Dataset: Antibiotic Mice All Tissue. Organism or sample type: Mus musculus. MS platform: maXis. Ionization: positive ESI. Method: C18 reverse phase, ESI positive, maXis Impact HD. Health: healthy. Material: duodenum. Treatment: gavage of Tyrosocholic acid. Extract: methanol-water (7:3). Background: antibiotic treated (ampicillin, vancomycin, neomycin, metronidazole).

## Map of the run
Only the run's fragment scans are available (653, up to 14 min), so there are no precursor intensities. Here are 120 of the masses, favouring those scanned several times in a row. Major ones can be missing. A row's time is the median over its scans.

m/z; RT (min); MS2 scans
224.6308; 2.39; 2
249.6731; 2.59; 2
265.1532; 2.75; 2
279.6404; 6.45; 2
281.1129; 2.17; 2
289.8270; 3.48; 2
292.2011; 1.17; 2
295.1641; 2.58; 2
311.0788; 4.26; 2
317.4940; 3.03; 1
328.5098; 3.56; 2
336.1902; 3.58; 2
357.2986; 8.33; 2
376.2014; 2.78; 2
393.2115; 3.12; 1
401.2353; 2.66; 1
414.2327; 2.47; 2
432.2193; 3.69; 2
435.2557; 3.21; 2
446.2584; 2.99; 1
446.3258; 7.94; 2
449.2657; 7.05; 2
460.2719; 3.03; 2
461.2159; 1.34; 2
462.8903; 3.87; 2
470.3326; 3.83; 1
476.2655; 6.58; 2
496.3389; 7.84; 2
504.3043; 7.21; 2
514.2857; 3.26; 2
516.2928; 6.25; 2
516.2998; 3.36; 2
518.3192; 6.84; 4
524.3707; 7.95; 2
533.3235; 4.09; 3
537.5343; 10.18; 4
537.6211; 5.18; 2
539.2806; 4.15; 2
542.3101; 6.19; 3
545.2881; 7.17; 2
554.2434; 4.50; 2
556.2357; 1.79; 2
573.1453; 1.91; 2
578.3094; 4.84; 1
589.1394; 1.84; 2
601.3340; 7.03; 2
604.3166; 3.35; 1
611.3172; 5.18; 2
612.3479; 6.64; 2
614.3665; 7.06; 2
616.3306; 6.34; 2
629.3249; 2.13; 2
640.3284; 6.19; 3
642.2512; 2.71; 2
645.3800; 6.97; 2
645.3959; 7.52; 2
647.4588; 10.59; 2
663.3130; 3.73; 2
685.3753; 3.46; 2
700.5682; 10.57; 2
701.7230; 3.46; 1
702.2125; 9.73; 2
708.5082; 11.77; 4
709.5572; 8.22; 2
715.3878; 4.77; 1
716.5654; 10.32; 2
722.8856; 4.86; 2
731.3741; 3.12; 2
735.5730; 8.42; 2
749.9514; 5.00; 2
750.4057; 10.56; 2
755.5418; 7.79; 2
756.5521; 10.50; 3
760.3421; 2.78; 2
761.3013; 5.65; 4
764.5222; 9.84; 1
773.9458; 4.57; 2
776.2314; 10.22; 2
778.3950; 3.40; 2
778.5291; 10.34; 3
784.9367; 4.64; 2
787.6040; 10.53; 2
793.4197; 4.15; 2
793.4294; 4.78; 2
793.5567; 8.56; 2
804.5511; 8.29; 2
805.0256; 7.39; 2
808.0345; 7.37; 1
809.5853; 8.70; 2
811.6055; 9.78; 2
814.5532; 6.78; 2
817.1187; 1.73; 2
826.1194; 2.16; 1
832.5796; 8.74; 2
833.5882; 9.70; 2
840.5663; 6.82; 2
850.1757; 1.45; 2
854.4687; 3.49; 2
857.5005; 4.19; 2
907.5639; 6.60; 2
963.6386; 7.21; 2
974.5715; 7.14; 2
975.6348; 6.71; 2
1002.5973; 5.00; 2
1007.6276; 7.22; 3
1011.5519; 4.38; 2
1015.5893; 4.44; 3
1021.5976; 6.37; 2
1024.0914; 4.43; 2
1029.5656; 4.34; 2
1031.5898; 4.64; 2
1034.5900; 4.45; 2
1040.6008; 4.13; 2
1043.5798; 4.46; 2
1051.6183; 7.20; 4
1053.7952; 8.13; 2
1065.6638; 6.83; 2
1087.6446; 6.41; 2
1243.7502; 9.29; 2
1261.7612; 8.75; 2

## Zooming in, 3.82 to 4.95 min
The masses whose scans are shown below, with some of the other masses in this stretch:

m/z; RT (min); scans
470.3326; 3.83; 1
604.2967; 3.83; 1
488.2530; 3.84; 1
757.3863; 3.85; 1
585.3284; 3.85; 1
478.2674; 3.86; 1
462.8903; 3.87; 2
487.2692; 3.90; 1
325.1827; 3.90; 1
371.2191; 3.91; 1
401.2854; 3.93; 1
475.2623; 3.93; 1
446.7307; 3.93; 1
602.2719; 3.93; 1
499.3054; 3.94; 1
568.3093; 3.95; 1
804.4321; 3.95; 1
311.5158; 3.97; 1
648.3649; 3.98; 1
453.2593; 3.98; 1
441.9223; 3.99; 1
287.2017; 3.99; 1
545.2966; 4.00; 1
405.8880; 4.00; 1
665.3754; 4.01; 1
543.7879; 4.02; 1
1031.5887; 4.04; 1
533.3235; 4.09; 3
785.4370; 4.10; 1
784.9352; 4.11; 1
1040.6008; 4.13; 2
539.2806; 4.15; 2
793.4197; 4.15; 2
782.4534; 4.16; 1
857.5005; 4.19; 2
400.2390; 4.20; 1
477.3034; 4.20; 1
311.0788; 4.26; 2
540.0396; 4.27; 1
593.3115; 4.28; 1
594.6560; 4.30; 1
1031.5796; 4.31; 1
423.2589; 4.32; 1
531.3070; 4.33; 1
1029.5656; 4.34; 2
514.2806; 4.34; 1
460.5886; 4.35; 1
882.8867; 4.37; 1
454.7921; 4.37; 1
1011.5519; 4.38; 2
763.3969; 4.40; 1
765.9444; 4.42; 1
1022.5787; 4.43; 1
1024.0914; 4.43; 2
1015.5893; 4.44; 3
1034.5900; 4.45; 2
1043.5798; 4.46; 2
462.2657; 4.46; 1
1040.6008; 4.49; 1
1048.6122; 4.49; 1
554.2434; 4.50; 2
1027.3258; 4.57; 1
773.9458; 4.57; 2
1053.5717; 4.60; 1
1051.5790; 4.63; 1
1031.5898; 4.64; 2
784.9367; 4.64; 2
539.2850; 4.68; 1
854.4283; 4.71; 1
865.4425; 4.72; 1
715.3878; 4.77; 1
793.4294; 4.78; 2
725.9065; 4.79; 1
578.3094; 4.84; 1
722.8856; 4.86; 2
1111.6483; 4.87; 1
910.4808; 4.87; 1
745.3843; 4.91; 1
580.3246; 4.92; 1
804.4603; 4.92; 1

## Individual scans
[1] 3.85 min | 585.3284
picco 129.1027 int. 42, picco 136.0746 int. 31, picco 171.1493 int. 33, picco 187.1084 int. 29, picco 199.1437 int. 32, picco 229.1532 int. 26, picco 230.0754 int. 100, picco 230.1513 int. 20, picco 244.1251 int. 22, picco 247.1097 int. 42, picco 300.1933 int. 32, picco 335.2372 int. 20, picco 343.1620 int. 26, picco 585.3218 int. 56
Low-mass fragments fit 171.1493 C9H19N2O+. Formula: undetermined. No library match.

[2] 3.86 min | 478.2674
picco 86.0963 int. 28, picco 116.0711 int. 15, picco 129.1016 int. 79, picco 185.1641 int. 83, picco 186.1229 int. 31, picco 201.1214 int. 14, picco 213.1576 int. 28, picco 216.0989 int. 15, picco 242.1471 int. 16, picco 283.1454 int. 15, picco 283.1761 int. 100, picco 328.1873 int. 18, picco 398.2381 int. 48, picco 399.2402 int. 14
Low-mass fragments fit 116.0711 C5H10NO2+, 86.0963 C5H12N+. Possible markers: 86.0963 (leucine or isoleucine immonium). Formula: undetermined. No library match.

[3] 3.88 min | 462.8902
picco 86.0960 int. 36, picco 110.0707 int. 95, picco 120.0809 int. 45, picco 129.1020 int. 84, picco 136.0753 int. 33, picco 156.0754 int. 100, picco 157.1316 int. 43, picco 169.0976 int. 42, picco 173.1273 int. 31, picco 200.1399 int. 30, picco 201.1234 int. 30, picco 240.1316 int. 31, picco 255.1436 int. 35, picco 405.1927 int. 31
Low-mass fragments fit 120.0809 C8H10N+, 86.0960 C5H12N+. Possible markers: 120.0809 (phenylalanine immonium), 86.0960 (leucine or isoleucine immonium). Formula: undetermined. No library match.

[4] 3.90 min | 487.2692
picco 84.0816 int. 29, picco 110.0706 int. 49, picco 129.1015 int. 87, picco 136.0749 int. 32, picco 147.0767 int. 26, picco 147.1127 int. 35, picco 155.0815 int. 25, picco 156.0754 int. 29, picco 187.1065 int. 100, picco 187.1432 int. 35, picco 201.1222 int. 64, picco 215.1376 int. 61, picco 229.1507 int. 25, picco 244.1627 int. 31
Low-mass fragments fit 84.0816 C5H10N+. Possible markers: 84.0816 (lysine or pipecolate immonium). Formula: undetermined. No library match.

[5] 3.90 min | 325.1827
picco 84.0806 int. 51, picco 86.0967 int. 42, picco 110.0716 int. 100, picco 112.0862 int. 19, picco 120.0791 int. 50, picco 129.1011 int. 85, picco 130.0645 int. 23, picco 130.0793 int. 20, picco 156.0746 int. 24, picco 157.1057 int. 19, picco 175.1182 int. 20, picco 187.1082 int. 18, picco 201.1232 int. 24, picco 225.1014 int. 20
Low-mass fragments fit 86.0967 C5H12N+, 84.0806 C5H10N+. Possible markers: 86.0967 (leucine or isoleucine immonium), 84.0806 (lysine or pipecolate immonium). Formula: undetermined. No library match.

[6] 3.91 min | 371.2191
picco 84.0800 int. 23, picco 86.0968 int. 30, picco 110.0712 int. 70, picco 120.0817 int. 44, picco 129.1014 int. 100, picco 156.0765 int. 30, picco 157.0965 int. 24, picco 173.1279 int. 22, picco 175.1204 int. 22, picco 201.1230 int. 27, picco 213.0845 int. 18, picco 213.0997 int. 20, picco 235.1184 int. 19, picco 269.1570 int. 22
Low-mass fragments fit 86.0968 C5H12N+, 84.0800 C5H10N+. Possible markers: 86.0968 (leucine or isoleucine immonium), 84.0800 (lysine or pipecolate immonium). Formula: undetermined. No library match.

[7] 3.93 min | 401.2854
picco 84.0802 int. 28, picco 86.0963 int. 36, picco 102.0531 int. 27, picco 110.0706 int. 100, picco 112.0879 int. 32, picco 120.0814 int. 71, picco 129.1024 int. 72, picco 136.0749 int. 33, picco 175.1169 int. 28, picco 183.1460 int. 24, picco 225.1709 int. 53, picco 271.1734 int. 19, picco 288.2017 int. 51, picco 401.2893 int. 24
[M+H]+ of C18H36N6O4; a weak lead is Ile-Arg-Ile, CCC(C)C(N)C(=O)NC(CCCN=C(N)N)C(=O)NC(C(=O)O)C(C)CC or something close to it. (p = 0.50).
Fragment ions:
- m/z 401.2893 C18H37N6O4+ (precursor)
- m/z 288.2017 C12H26N5O3+
- m/z 271.1734 C12H23N4O3+
- m/z 225.1709 C11H21N4O+
- m/z 136.0749 C8H10NO+
- m/z 120.0814 C8H10N+
- m/z 110.0706 C5H8N3+
- m/z 86.0963 C5H12N+
- m/z 84.0802 C5H10N+
Candidates for C18H36N6O4 [M+H]+, with the chance of each:
- Ile-Arg-Ile, CCC(C)C(N)C(=O)NC(CCCN=C(N)N)C(=O)NC(C(=O)O)C(C)CC 0.23
- Ile-Arg-Leu, CCC(C)C(N)C(=O)NC(CCCN=C(N)N)C(=O)NC(CC(C)C)C(=O)O 0.15
- CCCCC(NC(=O)C(N)C(C)CC)C(=O)NC(CCCN=C(N)N)C(=O)O 0.06
- Leu-Arg-Leu, CC(C)CC(N)C(=O)NC(CCCN=C(N)N)C(=O)NC(CC(C)C)C(=O)O 0.04
- Leu-Arg-Ile, CCC(C)C(NC(=O)C(CCCN=C(N)N)NC(=O)C(N)CC(C)C)C(=O)O 0.04
- other 0.48

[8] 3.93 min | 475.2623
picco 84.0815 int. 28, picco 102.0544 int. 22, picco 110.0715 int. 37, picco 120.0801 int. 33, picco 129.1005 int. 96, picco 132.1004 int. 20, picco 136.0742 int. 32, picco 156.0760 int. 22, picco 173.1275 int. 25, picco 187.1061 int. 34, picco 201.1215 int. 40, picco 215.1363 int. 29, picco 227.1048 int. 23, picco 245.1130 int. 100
Low-mass fragments fit 120.0801 C8H10N+, 102.0544 C4H8NO2+, 84.0815 C5H10N+. Possible markers: 120.0801 (phenylalanine immonium), 84.0815 (lysine or pipecolate immonium). Formula: undetermined. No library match.

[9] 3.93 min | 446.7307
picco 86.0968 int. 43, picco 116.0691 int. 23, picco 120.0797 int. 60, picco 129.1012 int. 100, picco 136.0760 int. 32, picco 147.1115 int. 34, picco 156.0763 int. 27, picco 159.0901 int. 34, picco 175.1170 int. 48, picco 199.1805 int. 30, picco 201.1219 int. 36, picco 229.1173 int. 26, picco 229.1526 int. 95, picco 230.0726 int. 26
Low-mass fragments fit 147.1115 C6H15N2O2+, 136.0760 C8H10NO+, 116.0691 C5H10NO2+, 86.0968 C5H12N+. Possible markers: 136.0760 (tyrosine immonium), 86.0968 (leucine or isoleucine immonium). Formula: undetermined. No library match.

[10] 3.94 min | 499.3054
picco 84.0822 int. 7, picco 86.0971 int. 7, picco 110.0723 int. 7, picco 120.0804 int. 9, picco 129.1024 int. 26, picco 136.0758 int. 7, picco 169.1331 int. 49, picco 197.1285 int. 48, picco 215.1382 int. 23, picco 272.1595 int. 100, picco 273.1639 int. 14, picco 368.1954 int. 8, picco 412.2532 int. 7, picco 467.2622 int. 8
Low-mass fragments fit 136.0758 C8H10NO+, 120.0804 C8H10N+, 86.0971 C5H12N+. Formula: undetermined. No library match.

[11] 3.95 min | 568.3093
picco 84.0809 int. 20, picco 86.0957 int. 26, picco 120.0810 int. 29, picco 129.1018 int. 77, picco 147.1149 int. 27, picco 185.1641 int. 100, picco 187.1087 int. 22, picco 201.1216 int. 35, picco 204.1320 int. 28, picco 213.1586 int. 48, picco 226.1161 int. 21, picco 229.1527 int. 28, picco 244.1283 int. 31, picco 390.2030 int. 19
Low-mass fragments fit 120.0810 C8H10N+, 86.0957 C5H12N+, 84.0809 C5H10N+. Possible markers: 120.0810 (phenylalanine immonium), 86.0957 (leucine or isoleucine immonium), 84.0809 (lysine or pipecolate immonium). Formula: undetermined. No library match.

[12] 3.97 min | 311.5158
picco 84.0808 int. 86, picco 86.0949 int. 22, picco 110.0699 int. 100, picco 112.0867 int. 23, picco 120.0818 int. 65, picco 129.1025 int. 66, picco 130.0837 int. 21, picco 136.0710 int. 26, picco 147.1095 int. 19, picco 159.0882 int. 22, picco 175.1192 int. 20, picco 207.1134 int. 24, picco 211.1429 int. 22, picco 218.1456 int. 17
Low-mass fragments fit 86.0949 C5H12N+, 84.0808 C5H10N+. Possible markers: 86.0949 (leucine or isoleucine immonium), 84.0808 (lysine or pipecolate immonium). Formula: undetermined. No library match.

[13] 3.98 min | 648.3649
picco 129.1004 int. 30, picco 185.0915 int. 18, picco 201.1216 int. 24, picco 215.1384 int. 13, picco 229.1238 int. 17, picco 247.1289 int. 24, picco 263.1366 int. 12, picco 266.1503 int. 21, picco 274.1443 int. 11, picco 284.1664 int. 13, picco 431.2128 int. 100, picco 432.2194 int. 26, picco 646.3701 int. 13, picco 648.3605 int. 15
Ion formula probably C29H51N7NaO8+. Another ion of the same compound would help confirm this. (p = 0.66).
Fragment ions:
- m/z 648.3605 C29H51N7NaO8+ (precursor)
- m/z 185.0915 C8H13N2O3+

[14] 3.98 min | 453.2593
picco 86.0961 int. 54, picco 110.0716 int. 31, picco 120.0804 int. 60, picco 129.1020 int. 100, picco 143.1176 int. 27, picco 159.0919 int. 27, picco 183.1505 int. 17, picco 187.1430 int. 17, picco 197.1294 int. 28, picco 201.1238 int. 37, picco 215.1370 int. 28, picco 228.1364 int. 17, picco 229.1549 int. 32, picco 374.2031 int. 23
Low-mass fragments fit 120.0804 C8H10N+, 86.0961 C5H12N+. Possible markers: 120.0804 (phenylalanine immonium), 86.0961 (leucine or isoleucine immonium). Formula: undetermined. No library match.

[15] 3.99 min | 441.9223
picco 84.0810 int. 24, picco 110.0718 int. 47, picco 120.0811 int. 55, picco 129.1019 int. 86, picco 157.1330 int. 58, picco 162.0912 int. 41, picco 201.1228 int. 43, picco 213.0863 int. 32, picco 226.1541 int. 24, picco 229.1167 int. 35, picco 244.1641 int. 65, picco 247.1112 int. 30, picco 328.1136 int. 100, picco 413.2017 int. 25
Low-mass fragments fit 120.0811 C8H10N+, 84.0810 C5H10N+. Possible markers: 120.0811 (phenylalanine immonium), 84.0810 (lysine or pipecolate immonium). Formula: undetermined. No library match.

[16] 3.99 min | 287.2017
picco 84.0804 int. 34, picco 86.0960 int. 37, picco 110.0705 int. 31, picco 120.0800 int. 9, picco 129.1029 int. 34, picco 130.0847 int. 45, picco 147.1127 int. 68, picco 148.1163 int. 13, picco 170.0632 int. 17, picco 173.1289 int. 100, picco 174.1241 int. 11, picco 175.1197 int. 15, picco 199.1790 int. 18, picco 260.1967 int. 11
Low-mass fragments fit 86.0960 C5H12N+, 84.0804 C5H10N+. Possible markers: 86.0960 (leucine or isoleucine immonium), 84.0804 (lysine or pipecolate immonium). Formula: undetermined. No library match.

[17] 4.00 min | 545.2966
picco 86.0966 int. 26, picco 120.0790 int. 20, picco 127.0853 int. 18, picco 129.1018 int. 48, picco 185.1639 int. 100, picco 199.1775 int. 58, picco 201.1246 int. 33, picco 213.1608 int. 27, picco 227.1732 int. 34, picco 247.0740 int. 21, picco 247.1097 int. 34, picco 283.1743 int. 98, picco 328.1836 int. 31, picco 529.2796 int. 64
Low-mass fragments fit 86.0966 C5H12N+. Possible markers: 86.0966 (leucine or isoleucine immonium). Formula: undetermined. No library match.

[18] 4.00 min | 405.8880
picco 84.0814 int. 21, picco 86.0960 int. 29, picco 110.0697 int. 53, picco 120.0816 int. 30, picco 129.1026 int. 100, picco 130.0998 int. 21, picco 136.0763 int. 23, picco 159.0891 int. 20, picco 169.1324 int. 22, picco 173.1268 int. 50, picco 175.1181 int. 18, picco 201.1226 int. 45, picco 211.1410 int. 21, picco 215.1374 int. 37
Low-mass fragments fit 136.0763 C8H10NO+, 86.0960 C5H12N+, 84.0814 C5H10N+. Possible markers: 136.0763 (tyrosine immonium), 86.0960 (leucine or isoleucine immonium), 84.0814 (lysine or pipecolate immonium). Formula: undetermined. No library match.

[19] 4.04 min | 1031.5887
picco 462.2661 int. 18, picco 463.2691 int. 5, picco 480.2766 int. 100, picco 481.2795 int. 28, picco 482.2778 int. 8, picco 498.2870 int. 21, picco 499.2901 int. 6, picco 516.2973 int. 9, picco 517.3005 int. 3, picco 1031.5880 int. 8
Composition C52H91N2O14S2+; not identified further. (p = 1.00). Class: Steroids and steroid derivatives.
Fragment ions:
- m/z 1031.5880 C52H91N2O14S2+ (precursor)
- m/z 482.2778 C22H44NO8S+

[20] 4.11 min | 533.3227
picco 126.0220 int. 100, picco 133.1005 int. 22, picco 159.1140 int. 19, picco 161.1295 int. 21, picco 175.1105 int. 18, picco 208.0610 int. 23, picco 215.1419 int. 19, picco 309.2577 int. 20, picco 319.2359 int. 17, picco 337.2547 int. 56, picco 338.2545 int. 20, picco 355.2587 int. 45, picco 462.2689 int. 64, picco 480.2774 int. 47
Likely taurohyocholic acid, CC(CCC(=O)NCCS(=O)(=O)O)C1CCC2C3C(O)C(O)C4CC(O)CCC4(C)C3CCC12C or a close isomer (C26H45NO7S, [M+NH4]+). (p = 0.78). Class: Steroids and steroid derivatives.
Fragment ions:
- m/z 480.2774 C26H42NO5S+ (loss of 2 H2O + NH3)
- m/z 462.2689 C26H40NO4S+
- m/z 355.2587 C19H35N2O4+
- m/z 319.2359 C19H31N2O2+
- m/z 215.1419 C15H19O+
- m/z 208.0610 C10H10NO4+
- m/z 175.1105 C12H15O+
- m/z 133.1005 C10H13+
- m/z 126.0220 C2H8NO3S+
Candidates for C26H45NO7S [M+NH4]+, with the chance of each:
- taurohyocholic acid, CC(CCC(=O)NCCS(=O)(=O)O)C1CCC2C3C(O)C(O)C4CC(O)CCC4(C)C3CCC12C 0.26
- CC(CCC(=O)NCCS(=O)(=O)O)C1CCC2C3(O)CCC4CC(O)CCC4(C)C3CC(O)C12C 0.17
- CC(CCC(=O)NCCS(=O)(=O)O)C1CCC2(O)C3C(O)CC4CC(O)CCC4(C)C3CCC12C 0.06
- other 0.51

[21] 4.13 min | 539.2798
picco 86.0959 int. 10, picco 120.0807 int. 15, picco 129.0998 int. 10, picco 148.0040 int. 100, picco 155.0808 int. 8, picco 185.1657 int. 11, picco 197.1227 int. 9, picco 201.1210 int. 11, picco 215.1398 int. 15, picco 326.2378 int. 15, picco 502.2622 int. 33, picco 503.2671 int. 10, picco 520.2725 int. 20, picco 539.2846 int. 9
Low-mass fragments fit 120.0807 C8H10N+, 86.0959 C5H12N+. Formula: undetermined. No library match.

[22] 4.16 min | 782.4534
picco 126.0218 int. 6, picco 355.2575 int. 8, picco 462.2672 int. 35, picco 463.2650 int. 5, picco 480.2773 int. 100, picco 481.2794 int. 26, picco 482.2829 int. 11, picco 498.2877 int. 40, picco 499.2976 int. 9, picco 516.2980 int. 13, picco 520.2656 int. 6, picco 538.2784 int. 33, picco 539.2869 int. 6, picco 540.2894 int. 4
Ion formula probably C41H68NO11S+. This scan alone may not settle the call. (p = 0.69).
Fragment ions:
- m/z 516.2980 C26H46NO7S+
- m/z 463.2650 C26H39O7+
- m/z 126.0218 C2H8NO3S+
Candidates for C41H67NO11S [M+H]+, with the chance of each:
- CC(CCC(=O)NCCS(=O)(=O)O)C1CCC2C3C(OC4OC5OC6(C)CCC7C(C)CCC(C4C)C57OO6)CC4CC(O)CCC4(C)C3CC(O)C12C 0.10
- CC(CCC(=O)NCCS(=O)(=O)O)C1CCC2C3C(O)CC4CC(OC5OC6OC7(C)CCC8C(C)CCC(C5C)C68OO7)CCC4(C)C3CC(O)C12C 0.10
- CC(CCC(=O)NCCS(=O)(=O)O)C1CCC2C3C(O)C(O)C4CC(OC5OC6OC7(C)CCC8C(C)CCC(C5C)C68OO7)CCC4(C)C3CCC12C 0.08
- other 0.72

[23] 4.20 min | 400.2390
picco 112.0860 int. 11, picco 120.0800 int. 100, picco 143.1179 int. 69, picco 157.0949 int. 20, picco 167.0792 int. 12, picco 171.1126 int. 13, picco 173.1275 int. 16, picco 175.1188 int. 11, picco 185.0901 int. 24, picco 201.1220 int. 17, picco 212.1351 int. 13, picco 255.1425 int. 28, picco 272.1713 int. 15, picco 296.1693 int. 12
Low-mass fragments fit 143.1179 C7H15N2O+, 120.0800 C8H10N+. Possible markers: 120.0800 (phenylalanine immonium). Formula: undetermined. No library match.

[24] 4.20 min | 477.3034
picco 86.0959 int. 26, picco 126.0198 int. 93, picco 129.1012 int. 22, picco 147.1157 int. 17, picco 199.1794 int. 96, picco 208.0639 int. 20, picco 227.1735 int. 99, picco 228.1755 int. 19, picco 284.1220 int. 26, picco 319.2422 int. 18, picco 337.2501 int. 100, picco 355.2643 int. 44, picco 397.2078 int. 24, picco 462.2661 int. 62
Low-mass fragments fit 86.0959 C5H12N+. Possible markers: 86.0959 (leucine or isoleucine immonium). Formula: undetermined. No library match.

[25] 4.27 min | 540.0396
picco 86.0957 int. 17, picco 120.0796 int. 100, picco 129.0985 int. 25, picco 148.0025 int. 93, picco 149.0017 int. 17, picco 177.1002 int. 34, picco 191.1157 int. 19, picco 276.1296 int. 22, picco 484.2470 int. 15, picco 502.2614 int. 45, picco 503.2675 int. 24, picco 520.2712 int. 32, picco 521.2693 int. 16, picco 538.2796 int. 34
Low-mass fragments fit 86.0957 C5H12N+. Possible markers: 86.0957 (leucine or isoleucine immonium). Formula: undetermined. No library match.

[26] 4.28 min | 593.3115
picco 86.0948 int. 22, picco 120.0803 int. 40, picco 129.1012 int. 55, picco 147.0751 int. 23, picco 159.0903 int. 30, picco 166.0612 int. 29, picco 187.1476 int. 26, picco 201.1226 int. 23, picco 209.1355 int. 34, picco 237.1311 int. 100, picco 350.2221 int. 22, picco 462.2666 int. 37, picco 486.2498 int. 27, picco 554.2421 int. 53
Low-mass fragments fit 147.0751 C5H11N2O3+, 120.0803 C8H10N+. Possible markers: 120.0803 (phenylalanine immonium). Formula: undetermined. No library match.

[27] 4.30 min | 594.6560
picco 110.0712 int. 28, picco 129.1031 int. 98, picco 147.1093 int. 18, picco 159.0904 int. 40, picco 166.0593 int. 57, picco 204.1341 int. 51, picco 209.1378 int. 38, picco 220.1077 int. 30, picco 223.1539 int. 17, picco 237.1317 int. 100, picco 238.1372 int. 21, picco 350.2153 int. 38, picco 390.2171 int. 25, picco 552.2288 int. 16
Formula: undetermined. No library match.

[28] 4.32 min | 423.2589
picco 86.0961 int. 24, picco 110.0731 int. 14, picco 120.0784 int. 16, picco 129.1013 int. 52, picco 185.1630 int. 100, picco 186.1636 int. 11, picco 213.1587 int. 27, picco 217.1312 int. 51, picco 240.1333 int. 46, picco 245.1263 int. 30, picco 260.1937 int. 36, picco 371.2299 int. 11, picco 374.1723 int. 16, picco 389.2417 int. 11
Low-mass fragments fit 86.0961 C5H12N+. Possible markers: 86.0961 (leucine or isoleucine immonium). Formula: undetermined. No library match.

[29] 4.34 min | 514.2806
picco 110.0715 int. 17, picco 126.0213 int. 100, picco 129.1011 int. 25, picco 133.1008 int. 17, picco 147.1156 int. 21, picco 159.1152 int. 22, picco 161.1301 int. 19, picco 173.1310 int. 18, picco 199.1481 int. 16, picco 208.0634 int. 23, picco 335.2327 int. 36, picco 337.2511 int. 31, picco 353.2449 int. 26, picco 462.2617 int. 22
Ion C26H44NO7S+, likely [M+H]+ of C26H43NO7S; structure open. (p = 0.76). Class: Steroids and steroid derivatives.
Fragment ions:
- m/z 353.2449 C24H33O2+
- m/z 337.2511 C24H33O+
- m/z 208.0634 C7H14NO4S+
- m/z 199.1481 C15H19+
- m/z 173.1310 C13H17+
- m/z 159.1152 C12H15+
- m/z 147.1156 C11H15+
- m/z 133.1008 C10H13+
- m/z 126.0213 C2H8NO3S+
Candidates for C26H43NO7S [M+H]+, with the chance of each:
- 7-oxo-taurodeoxycholate, CC(CCC(=O)NCCS(=O)(=O)O)C1CCC2C3C(=O)CC4CC(O)CCC4(C)C3CC(O)C12C 0.11
- CC(CCC(=O)NCCS(=O)(=O)O)C1CCC2C3C(=O)C(O)C4CC(O)CCC4(C)C3CCC12C (in silico) 0.06
- other 0.83

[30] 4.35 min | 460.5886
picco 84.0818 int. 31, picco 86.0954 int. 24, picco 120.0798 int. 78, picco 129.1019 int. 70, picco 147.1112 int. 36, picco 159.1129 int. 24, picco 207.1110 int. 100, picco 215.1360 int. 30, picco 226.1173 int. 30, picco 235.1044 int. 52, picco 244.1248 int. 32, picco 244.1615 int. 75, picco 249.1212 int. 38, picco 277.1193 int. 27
Low-mass fragments fit 147.1112 C6H15N2O2+, 120.0798 C8H10N+, 86.0954 C5H12N+. Possible markers: 120.0798 (phenylalanine immonium), 86.0954 (leucine or isoleucine immonium). Formula: undetermined. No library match.

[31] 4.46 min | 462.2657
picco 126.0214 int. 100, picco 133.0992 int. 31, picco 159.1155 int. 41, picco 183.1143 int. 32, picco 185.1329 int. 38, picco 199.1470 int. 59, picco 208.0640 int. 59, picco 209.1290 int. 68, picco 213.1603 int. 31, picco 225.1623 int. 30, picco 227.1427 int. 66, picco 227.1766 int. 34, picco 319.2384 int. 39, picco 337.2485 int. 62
Ion formula probably C26H40NO4S+. (p = 0.64).
Fragment ions:
- m/z 319.2384 C24H31+
- m/z 227.1427 C16H19O+
- m/z 225.1623 C17H21+
- m/z 208.0640 C7H14NO4S+
- m/z 199.1470 C15H19+
- m/z 185.1329 C14H17+
- m/z 159.1155 C12H15+
- m/z 126.0214 C2H8NO3S+

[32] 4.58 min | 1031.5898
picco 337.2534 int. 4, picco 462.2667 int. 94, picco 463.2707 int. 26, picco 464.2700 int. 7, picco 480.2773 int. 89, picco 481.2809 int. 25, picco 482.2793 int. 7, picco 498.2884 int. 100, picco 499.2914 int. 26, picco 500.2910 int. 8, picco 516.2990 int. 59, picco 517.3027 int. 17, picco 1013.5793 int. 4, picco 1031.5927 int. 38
Composition C52H91N2O14S2+; not identified further. (p = 1.00). Class: Steroids and steroid derivatives.
Fragment ions:
- m/z 1031.5927 C52H91N2O14S2+ (precursor)
- m/z 1013.5793 C52H89N2O13S2+ (loss of H2O)

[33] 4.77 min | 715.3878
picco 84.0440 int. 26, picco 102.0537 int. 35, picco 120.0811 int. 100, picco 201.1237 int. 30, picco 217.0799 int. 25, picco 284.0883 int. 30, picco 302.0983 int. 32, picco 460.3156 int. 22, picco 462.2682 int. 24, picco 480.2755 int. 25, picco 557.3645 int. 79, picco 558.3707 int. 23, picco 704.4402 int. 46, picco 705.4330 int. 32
Low-mass fragments fit 120.0811 C8H10N+, 102.0537 C4H8NO2+, 84.0440 C4H6NO+. Possible markers: 120.0811 (phenylalanine immonium), 84.0440 (glutamate or glutamine fragment). Formula: undetermined. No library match.

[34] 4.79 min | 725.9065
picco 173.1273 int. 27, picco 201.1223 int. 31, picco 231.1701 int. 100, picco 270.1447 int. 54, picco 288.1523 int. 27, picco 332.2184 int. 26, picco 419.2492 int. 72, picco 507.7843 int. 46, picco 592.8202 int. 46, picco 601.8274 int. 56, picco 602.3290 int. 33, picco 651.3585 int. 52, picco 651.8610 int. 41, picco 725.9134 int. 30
Formula: undetermined. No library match.

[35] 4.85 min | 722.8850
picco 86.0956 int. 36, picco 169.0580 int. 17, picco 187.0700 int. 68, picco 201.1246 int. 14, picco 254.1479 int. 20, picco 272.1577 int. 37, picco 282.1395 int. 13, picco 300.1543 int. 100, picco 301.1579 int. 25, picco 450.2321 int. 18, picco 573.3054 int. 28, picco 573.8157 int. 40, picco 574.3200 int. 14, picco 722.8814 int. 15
Low-mass fragments fit 86.0956 C5H12N+. Possible markers: 86.0956 (leucine or isoleucine immonium). Formula: undetermined. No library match.

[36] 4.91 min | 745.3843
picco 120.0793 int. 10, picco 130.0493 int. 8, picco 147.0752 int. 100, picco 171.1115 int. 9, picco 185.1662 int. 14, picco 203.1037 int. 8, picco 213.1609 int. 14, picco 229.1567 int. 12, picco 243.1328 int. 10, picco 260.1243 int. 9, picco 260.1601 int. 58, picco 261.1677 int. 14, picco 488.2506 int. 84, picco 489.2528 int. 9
Low-mass fragments fit 147.0752 C5H11N2O3+, 130.0493 C5H8NO3+. Formula: undetermined. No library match.

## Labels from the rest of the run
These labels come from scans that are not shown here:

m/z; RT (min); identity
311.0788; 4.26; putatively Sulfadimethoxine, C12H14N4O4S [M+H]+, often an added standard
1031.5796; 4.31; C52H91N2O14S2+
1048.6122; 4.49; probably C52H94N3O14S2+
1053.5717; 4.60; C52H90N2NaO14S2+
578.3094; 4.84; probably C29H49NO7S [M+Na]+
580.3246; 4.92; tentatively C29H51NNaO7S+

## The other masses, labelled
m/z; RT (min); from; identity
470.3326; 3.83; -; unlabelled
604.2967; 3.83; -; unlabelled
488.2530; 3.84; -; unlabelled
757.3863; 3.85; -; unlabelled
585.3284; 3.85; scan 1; unlabelled
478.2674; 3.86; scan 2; unlabelled
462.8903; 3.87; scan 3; unlabelled
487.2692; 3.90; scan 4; unlabelled
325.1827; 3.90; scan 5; unlabelled
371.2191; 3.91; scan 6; unlabelled
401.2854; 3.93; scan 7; tentatively Ile-Arg-Ile or an isomer, C18H36N6O4 [M+H]+
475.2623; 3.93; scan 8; unlabelled
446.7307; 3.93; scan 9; unlabelled
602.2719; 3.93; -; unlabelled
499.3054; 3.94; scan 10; unlabelled
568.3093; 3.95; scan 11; unlabelled
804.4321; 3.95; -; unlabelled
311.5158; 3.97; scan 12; unlabelled
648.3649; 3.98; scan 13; tentatively C29H51N7NaO8+
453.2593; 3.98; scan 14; unlabelled
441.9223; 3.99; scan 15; unlabelled
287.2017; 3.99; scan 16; unlabelled
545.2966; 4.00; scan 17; unlabelled
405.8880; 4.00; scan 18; unlabelled
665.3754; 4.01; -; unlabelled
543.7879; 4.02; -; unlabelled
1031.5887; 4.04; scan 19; C52H91N2O14S2+
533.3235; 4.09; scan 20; likely taurohyocholic acid or an isomer, C26H45NO7S [M+NH4]+
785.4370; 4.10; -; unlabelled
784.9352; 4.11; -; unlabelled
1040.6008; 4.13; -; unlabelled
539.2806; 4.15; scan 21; unlabelled
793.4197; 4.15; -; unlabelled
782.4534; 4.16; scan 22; tentatively C41H68NO11S+
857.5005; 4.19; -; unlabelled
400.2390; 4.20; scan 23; unlabelled
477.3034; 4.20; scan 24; unlabelled
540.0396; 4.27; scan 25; unlabelled
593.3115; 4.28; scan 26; unlabelled
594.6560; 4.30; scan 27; unlabelled
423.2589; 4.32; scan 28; unlabelled
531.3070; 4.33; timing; probably [M+NH4]+ of the molecule that gives 514.2806 (C26H43NO7S)
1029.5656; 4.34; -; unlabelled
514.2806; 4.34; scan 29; probably C26H43NO7S [M+H]+
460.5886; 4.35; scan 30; unlabelled
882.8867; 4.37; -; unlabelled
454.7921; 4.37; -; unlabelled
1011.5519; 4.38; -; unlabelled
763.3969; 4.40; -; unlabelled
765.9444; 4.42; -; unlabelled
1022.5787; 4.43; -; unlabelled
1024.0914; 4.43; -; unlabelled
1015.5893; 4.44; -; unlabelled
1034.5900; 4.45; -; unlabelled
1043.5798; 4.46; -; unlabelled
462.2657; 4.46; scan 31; tentatively C26H40NO4S+
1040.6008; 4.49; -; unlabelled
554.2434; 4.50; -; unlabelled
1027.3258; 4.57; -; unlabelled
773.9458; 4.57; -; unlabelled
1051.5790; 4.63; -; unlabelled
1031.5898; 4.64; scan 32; C52H91N2O14S2+
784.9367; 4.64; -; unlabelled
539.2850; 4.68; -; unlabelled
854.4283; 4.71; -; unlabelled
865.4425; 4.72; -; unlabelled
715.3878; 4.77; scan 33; unlabelled
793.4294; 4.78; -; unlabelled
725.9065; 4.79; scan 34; unlabelled
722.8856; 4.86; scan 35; unlabelled
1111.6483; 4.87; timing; probably [2M+H]+ of the molecule that gives 578.3094 (C29H49NO7S)
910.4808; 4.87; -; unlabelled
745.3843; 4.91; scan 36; unlabelled
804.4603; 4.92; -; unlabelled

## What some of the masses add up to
- At 4.34 min, 2 masses probably come from one molecule, C26H43NO7S: 514.2806 [M+H]+ and 531.3070 [M+NH4]+.
- At 4.84 min, 2 masses probably come from one molecule, C29H49NO7S: 578.3094 [M+Na]+ and 1111.6483 [2M+H]+.